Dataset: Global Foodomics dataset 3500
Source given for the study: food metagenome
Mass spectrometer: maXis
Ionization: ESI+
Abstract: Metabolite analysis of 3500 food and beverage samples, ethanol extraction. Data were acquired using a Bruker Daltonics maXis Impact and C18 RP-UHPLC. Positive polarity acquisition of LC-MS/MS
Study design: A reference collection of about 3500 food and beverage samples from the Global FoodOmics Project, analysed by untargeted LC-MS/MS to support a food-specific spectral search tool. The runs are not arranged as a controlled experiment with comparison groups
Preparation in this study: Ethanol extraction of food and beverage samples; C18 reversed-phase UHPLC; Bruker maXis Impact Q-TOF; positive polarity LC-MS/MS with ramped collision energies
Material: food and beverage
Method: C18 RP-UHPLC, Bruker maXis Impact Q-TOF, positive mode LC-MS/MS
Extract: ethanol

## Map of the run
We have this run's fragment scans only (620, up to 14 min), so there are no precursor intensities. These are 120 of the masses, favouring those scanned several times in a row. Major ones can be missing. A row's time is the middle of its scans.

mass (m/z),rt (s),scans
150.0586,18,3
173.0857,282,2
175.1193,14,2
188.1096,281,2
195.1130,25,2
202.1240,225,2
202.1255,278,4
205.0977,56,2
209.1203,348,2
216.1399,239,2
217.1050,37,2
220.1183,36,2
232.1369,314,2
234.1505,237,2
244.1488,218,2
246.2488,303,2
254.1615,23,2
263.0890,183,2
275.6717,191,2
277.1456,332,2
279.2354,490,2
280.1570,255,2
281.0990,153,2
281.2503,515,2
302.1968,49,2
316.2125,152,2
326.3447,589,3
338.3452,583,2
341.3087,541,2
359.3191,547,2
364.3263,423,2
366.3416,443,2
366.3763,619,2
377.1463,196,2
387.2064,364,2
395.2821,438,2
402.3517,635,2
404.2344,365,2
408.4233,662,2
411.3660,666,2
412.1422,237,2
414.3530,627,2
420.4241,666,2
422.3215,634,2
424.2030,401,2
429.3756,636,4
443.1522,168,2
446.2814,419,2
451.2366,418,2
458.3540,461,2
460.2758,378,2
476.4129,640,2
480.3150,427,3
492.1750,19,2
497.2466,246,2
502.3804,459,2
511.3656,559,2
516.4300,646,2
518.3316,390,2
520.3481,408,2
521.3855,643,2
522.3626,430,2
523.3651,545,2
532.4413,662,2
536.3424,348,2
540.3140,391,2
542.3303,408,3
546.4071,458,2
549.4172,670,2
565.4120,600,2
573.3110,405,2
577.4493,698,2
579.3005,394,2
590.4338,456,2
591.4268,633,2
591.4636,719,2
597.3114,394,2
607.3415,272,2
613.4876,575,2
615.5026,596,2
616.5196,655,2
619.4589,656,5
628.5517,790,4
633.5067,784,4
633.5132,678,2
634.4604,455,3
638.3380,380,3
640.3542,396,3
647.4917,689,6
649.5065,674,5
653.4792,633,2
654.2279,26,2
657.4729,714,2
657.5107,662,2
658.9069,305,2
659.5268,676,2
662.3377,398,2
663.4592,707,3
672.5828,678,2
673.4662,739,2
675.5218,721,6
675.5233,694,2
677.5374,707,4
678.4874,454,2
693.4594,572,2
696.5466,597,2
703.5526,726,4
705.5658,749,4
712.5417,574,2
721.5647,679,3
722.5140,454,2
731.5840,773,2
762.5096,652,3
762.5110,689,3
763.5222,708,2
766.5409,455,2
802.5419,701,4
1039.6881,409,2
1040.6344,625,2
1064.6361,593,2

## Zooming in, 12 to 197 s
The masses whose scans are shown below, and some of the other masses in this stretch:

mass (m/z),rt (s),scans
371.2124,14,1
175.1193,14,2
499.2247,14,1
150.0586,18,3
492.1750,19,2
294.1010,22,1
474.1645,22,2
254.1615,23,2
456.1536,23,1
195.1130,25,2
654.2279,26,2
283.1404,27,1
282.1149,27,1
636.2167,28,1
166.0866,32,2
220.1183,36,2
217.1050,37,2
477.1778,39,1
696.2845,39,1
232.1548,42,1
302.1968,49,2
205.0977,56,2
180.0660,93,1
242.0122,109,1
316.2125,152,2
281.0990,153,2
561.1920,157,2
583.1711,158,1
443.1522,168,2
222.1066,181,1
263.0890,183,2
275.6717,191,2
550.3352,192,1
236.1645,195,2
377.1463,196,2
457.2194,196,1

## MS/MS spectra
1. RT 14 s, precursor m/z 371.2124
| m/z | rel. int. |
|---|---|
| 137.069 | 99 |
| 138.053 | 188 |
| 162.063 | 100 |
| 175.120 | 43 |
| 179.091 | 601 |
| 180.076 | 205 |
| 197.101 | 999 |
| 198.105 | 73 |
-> The ion is C12H28N8NaO4+. Confidence 0.98.

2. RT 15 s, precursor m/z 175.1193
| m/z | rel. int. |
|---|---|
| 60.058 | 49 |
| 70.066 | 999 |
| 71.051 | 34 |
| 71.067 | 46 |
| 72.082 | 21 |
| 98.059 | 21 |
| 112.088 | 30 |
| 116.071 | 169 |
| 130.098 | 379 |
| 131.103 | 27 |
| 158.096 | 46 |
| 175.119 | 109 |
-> Level 2: Arginine | C6H14N4O2 | [M+H]+ | N=C(N)NCCCC(N)C(=O)O.
Peaks:
  175.119 C6H15N4O2+ (precursor)
  130.098 C5H12N3O+
  116.071 C5H10NO2+
  112.088 C5H10N3+
  72.082 C4H10N+
  71.051 C4H7O+
  70.066 C4H8N+

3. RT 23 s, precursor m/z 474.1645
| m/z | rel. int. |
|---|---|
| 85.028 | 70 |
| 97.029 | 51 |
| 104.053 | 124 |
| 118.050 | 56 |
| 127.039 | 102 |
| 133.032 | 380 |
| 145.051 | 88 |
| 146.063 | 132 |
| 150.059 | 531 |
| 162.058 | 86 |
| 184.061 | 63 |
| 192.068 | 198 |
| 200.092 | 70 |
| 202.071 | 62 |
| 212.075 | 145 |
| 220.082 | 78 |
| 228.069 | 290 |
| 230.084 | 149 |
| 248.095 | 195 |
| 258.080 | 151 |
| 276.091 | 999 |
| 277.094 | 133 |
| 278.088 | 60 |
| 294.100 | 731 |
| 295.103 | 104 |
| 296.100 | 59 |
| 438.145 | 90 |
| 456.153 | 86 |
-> C17H32NO12S+; most likely C17H31NO12S as [M+H]+. No structure assigned. Confidence 0.92.
Peaks:
  456.153 C17H30NO11S+
  438.145 C17H28NO10S+
  294.100 C11H20NO6S+
  228.069 C10H14NO3S+
  212.075 C10H14NO2S+
  200.092 C9H14NO4+
  184.061 C8H10NO4+
  162.058 C6H12NO2S+
  150.059 C5H12NO2S+
  146.063 C6H12NOS+
  145.051 C6H9O4+
  133.032 C5H9O2S+
  127.039 C6H7O3+
  118.050 C4H8NO3+
  104.053 C4H10NS+
  97.029 C5H5O2+
  85.028 C4H5O2+
Chance of each structure for C17H31NO12S [M+H]+:
  CSCCC(NC1OC(CO)C(OC2OC(CO)C(O)C(O)C2O)C(O)C1O)C(=O)O: 0.20
  CSCCC(NCC1(O)OC(CO)C(OC2OC(CO)C(O)C(O)C2O)C1O)C(=O)O: 0.04
  not listed: 0.76

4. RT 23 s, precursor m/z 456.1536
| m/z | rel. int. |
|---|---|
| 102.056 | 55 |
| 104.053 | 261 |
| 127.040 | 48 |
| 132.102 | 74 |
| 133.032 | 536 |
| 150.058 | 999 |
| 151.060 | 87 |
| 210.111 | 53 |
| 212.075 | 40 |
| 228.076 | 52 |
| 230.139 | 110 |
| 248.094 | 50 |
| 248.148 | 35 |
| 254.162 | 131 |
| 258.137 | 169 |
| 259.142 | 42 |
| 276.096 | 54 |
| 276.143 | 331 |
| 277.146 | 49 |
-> Elutes with scan 3, and together they fit one molecule, C17H31NO12S, as [M+H]+ there and [M+H-H2O]+ here. So this ion is probably C17H30NO11S+.
Peaks:
  276.096 C7H18NO10+
  258.137 C12H20NO5+
  254.162 C10H24NO6+
  230.139 C11H20NO4+
  150.058 C5H12NO2S+
  133.032 C5H9O2S+
  132.102 C6H14NO2+
  127.040 C6H7O3+
  104.053 C4H10NS+
  102.056 C4H8NO2+

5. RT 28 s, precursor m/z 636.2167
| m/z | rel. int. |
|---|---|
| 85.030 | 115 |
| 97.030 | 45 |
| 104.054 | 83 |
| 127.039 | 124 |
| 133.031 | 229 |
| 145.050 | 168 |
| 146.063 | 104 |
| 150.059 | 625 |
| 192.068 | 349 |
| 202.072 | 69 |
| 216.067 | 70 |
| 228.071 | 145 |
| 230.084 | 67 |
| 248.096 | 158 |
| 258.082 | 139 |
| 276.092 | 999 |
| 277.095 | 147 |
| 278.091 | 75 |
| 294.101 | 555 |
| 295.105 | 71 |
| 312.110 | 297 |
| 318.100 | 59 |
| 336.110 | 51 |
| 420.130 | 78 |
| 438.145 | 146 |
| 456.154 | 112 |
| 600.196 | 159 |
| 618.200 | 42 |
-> Neutral losses: 2 H2O to 600.196, C6H12O6 to 456.154, C12H20O10 to 312.110. By mass alone: 85.030 C4H5O2+.

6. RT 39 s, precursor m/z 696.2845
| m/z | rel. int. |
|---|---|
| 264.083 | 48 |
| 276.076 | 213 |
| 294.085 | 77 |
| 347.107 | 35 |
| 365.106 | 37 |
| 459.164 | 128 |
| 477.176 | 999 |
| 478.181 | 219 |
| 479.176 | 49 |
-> Candidate ion formulas, none certain: C40H42NO10+, score 0.14; C33H46NO15+, score 0.09.

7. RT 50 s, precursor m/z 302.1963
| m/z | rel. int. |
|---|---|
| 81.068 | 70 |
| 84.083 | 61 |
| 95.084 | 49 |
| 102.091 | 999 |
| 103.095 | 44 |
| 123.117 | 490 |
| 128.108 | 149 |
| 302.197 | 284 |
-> Tentatively CC1(C)CC(OC(=O)CCC(=O)O)CC(C)(C)N1CCO (C15H27NO5, [M+H]+). Confidence 0.66.
Peaks:
  302.197 C15H28NO5+ (precursor)
  128.108 C7H14NO+
  123.117 C9H15+
  102.091 C5H12NO+
  95.084 C7H11+
Chance of each structure for C15H27NO5 [M+H]+:
  CC1(C)CC(OC(=O)CCC(=O)O)CC(C)(C)N1CCO: 0.66
  CC1(C)CC(O)CC(C)(C)N1CCOC(=O)CCC(=O)O: 0.05
  CCON1C(C)(C)CC(OC(=O)CCC(=O)O)CC1(C)C: 0.04
  CC(O)N1C(C)(C)CC(OC(=O)CCC(=O)O)CC1(C)C: 0.03
  not listed: 0.22

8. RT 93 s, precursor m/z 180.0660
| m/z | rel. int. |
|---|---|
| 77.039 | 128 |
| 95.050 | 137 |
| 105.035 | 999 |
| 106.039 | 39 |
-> The ion is C9H10NO3+. Confidence 1.00. Class: Benzene and substituted derivatives.
Peaks:
  105.035 C7H5O+
  95.050 C6H7O+
  77.039 C6H5+

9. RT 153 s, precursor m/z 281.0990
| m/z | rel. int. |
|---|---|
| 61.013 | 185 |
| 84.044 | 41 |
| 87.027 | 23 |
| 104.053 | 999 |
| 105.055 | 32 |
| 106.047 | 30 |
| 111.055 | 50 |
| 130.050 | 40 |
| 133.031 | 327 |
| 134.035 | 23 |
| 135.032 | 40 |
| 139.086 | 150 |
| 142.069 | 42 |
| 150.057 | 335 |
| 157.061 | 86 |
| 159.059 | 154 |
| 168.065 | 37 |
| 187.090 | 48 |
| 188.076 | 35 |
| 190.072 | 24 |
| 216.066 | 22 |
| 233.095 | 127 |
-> [M+H]+ of C10H20N2O3S2; probably H-met-met-oh, CSCCC(N)C(=O)NC(CCSC)C(=O)O or a near isomer. Confidence 0.77. Class: Carboxylic acids and derivatives.
Peaks:
  233.095 C9H17N2O3S+
  187.090 C8H15N2OS+
  159.059 C6H11N2OS+
  157.061 C6H9N2O3+
  150.057 C5H12NO2S+
  142.069 C7H12NS+
  139.086 C7H11N2O+
  133.031 C5H9O2S+
  111.055 C5H7N2O+
  104.053 C4H10NS+
  84.044 C4H6NO+

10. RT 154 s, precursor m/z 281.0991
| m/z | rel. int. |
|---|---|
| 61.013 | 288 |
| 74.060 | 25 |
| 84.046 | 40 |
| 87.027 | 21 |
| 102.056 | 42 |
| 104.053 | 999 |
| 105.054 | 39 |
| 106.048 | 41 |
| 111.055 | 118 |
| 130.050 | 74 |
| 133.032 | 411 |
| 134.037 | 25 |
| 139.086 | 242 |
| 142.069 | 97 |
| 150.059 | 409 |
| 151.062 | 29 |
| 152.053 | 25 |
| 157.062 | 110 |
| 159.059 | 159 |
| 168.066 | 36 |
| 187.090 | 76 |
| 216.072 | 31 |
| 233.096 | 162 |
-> [M+H]+ of C10H20N2O3S2; probably H-met-met-oh, CSCCC(N)C(=O)NC(CCSC)C(=O)O or a near isomer. Confidence 0.77. Class: Carboxylic acids and derivatives.
Peaks:
  233.096 C9H17N2O3S+
  187.090 C8H15N2OS+
  159.059 C6H11N2OS+
  157.062 C6H9N2O3+
  150.059 C5H12NO2S+
  142.069 C7H12NS+
  139.086 C7H11N2O+
  133.032 C5H9O2S+
  130.050 C5H8NO3+
  111.055 C5H7N2O+
  104.053 C4H10NS+
  102.056 C4H8NO2+
  84.046 C4H6NO+
  61.013 C2H5S+

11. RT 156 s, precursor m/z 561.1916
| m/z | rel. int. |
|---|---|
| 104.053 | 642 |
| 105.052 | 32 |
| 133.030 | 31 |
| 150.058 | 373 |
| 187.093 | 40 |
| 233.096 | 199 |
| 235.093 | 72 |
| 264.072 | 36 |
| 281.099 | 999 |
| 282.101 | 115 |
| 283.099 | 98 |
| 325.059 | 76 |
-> Appears at about the same time as scan 9, and together they fit one molecule, C10H20N2O3S2, as [M+H]+ there and [2M+H]+ here. Without that clue: Possibly a dimer of the ion at 281.099. Candidate ion formulas, none certain: C27H33N2O9S+, score 0.15.

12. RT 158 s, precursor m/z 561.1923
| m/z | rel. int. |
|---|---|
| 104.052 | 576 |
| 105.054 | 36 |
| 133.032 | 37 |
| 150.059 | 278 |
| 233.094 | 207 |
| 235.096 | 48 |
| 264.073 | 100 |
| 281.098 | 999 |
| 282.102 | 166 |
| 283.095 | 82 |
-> Elutes with scan 9, and the two masses fit one molecule, C10H20N2O3S2, as [M+H]+ there and [2M+H]+ here. Without that clue: Possibly a dimer of the ion at 281.098. Candidate ion formulas, none certain: C27H33N2O9S+, score 0.09.

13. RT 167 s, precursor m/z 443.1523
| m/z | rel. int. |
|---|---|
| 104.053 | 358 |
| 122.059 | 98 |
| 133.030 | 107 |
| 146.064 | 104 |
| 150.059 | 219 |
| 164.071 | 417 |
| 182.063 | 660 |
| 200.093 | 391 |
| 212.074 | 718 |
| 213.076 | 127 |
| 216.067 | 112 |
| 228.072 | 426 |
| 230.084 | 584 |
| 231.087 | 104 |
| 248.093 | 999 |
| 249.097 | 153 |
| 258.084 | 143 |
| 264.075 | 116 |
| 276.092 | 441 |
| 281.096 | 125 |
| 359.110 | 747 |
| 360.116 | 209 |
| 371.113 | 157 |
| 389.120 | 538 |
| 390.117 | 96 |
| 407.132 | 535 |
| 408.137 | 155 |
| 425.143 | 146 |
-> Neutral losses: H2O to 425.143, 2 H2O to 407.132, 3 H2O to 389.120, C6H10O5 to 281.096.

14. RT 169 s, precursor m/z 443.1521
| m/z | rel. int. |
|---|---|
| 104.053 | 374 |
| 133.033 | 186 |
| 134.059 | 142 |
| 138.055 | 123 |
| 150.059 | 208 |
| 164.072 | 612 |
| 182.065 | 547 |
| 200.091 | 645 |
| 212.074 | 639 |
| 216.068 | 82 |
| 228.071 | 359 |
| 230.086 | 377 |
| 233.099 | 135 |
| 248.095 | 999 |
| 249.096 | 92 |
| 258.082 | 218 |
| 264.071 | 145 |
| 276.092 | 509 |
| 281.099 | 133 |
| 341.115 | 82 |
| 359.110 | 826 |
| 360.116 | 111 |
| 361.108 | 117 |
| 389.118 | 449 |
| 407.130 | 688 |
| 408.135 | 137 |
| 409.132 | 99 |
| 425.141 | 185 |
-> Neutral losses: H2O to 425.141, 2 H2O to 407.130, 3 H2O to 389.118, C6H10O5 to 281.099.

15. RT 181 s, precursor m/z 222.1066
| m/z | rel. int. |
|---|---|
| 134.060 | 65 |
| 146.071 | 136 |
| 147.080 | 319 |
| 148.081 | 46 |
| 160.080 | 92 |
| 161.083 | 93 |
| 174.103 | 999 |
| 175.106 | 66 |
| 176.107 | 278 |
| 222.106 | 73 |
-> Tentative composition C11H16N3S+. Confidence 0.50.
Peaks:
  222.106 C11H16N3S+ (precursor)
  174.103 C10H12N3+
  146.071 C8H8N3+

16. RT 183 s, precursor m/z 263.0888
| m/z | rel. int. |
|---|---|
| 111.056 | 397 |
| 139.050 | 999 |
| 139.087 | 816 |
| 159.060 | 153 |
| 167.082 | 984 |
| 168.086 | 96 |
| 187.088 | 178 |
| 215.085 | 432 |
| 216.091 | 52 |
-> [M+H]+ of C10H18N2O2S2; a weak lead is 3,6-bis(2-methylsulfanylethyl)piperazine-2,5-dione, CSCCC1NC(=O)C(CCSC)NC1=O or something close to it. Confidence 0.64. Class: Carboxylic acids and derivatives.
Peaks:
  215.085 C9H15N2O2S+
  167.082 C8H11N2O2+
  159.060 C6H11N2OS+
  139.087 C7H11N2O+
  139.050 C6H7N2O2+
  111.056 C5H7N2O+

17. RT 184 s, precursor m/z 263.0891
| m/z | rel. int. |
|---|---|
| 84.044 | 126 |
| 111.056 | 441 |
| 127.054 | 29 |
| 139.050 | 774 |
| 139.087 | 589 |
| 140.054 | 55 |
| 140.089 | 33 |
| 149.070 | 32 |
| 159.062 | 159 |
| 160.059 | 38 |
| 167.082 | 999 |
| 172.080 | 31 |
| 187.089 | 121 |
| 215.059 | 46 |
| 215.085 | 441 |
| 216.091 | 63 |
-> [M+H]+ of C10H18N2O2S2; a weak lead is 3,6-bis(2-methylsulfanylethyl)piperazine-2,5-dione, CSCCC1NC(=O)C(CCSC)NC1=O or something close to it. Confidence 0.65. Class: Carboxylic acids and derivatives.
Peaks:
  215.085 C9H15N2O2S+
  187.089 C8H15N2OS+
  167.082 C8H11N2O2+
  139.087 C7H11N2O+
  139.050 C6H7N2O2+
  111.056 C5H7N2O+
  84.044 C4H6NO+

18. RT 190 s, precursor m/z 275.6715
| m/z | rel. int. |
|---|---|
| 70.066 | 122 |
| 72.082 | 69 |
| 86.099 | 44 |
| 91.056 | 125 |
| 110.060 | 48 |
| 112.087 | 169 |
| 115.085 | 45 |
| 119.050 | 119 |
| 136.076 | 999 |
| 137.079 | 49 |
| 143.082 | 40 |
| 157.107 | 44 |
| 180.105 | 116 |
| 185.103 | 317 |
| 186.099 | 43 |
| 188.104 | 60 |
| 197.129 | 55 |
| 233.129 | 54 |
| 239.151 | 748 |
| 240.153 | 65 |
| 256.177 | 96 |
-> By mass alone: 72.082 C4H10N+, 70.066 C4H8N+.

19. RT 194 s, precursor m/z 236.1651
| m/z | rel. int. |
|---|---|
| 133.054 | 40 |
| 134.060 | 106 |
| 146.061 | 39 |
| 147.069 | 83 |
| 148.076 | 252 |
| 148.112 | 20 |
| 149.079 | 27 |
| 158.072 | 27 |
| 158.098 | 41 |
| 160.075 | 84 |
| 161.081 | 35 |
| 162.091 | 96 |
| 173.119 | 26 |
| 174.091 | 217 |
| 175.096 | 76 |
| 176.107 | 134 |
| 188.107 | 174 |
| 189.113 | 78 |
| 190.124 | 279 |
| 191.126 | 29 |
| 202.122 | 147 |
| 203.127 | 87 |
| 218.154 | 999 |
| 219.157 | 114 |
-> C14H22NO2+; most likely C14H21NO2 as [M+H]+. No structure assigned. Confidence 0.99.
Peaks:
  218.154 C14H20NO+
  202.122 C13H16NO+
  190.124 C12H16NO+
  188.107 C12H14NO+
  176.107 C11H14NO+
  174.091 C11H12NO+
  162.091 C10H12NO+
  158.098 C11H12N+
  148.076 C9H10NO+
  134.060 C8H8NO+

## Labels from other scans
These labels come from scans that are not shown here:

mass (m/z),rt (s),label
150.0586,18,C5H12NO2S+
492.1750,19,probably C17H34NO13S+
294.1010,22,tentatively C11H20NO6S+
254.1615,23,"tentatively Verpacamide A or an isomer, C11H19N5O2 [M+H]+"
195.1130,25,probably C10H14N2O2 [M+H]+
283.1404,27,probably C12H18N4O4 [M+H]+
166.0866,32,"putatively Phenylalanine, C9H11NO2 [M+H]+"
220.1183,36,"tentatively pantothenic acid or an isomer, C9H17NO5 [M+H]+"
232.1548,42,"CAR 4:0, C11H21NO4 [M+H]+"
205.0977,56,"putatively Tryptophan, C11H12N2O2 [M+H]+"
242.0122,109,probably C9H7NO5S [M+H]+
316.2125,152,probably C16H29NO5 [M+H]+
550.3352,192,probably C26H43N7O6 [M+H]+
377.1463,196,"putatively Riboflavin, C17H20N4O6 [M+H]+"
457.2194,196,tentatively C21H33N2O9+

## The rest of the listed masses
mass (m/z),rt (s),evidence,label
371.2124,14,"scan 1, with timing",probably [2M+Na]+ of the molecule that gives 175.1193 (putatively Arginine)
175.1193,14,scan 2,"putatively Arginine, C6H14N4O2 [M+H]+"
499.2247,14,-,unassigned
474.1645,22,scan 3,probably C17H31NO12S [M+H]+
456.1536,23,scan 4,probably C17H30NO11S+
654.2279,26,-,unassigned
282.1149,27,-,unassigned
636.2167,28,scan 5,unassigned
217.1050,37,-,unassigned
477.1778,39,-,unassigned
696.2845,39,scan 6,unassigned
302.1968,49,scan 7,"tentatively CC1(C)CC(OC(=O)CCC(=O)O)CC(C)(C)N1CCO, C15H27NO5 [M+H]+, usually a lab contaminant"
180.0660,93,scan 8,C9H10NO3+
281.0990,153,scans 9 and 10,"likely H-met-met-oh or an isomer, C10H20N2O3S2 [M+H]+"
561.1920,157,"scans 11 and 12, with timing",probably [2M+H]+ of the molecule that gives 281.0990 (likely H-met-met-oh or an isomer)
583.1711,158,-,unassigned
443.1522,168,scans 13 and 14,unassigned
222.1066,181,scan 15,tentatively C11H16N3S+
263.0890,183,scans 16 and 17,"tentatively 3,6-bis(2-methylsulfanylethyl)piperazine-2,5-dione or an isomer, C10H18N2O2S2 [M+H]+"
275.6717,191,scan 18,unassigned
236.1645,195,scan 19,probably C14H21NO2 [M+H]+

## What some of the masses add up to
- At 14 s, 2 masses probably come from one molecule, putatively Arginine (C6H14N4O2): 175.1193 [M+H]+ and 371.2124 [2M+Na]+.
- At 153 s, 2 masses probably come from one molecule, likely H-met-met-oh or an isomer (C10H20N2O3S2): 281.0990 [M+H]+ and 561.1920 [2M+H]+.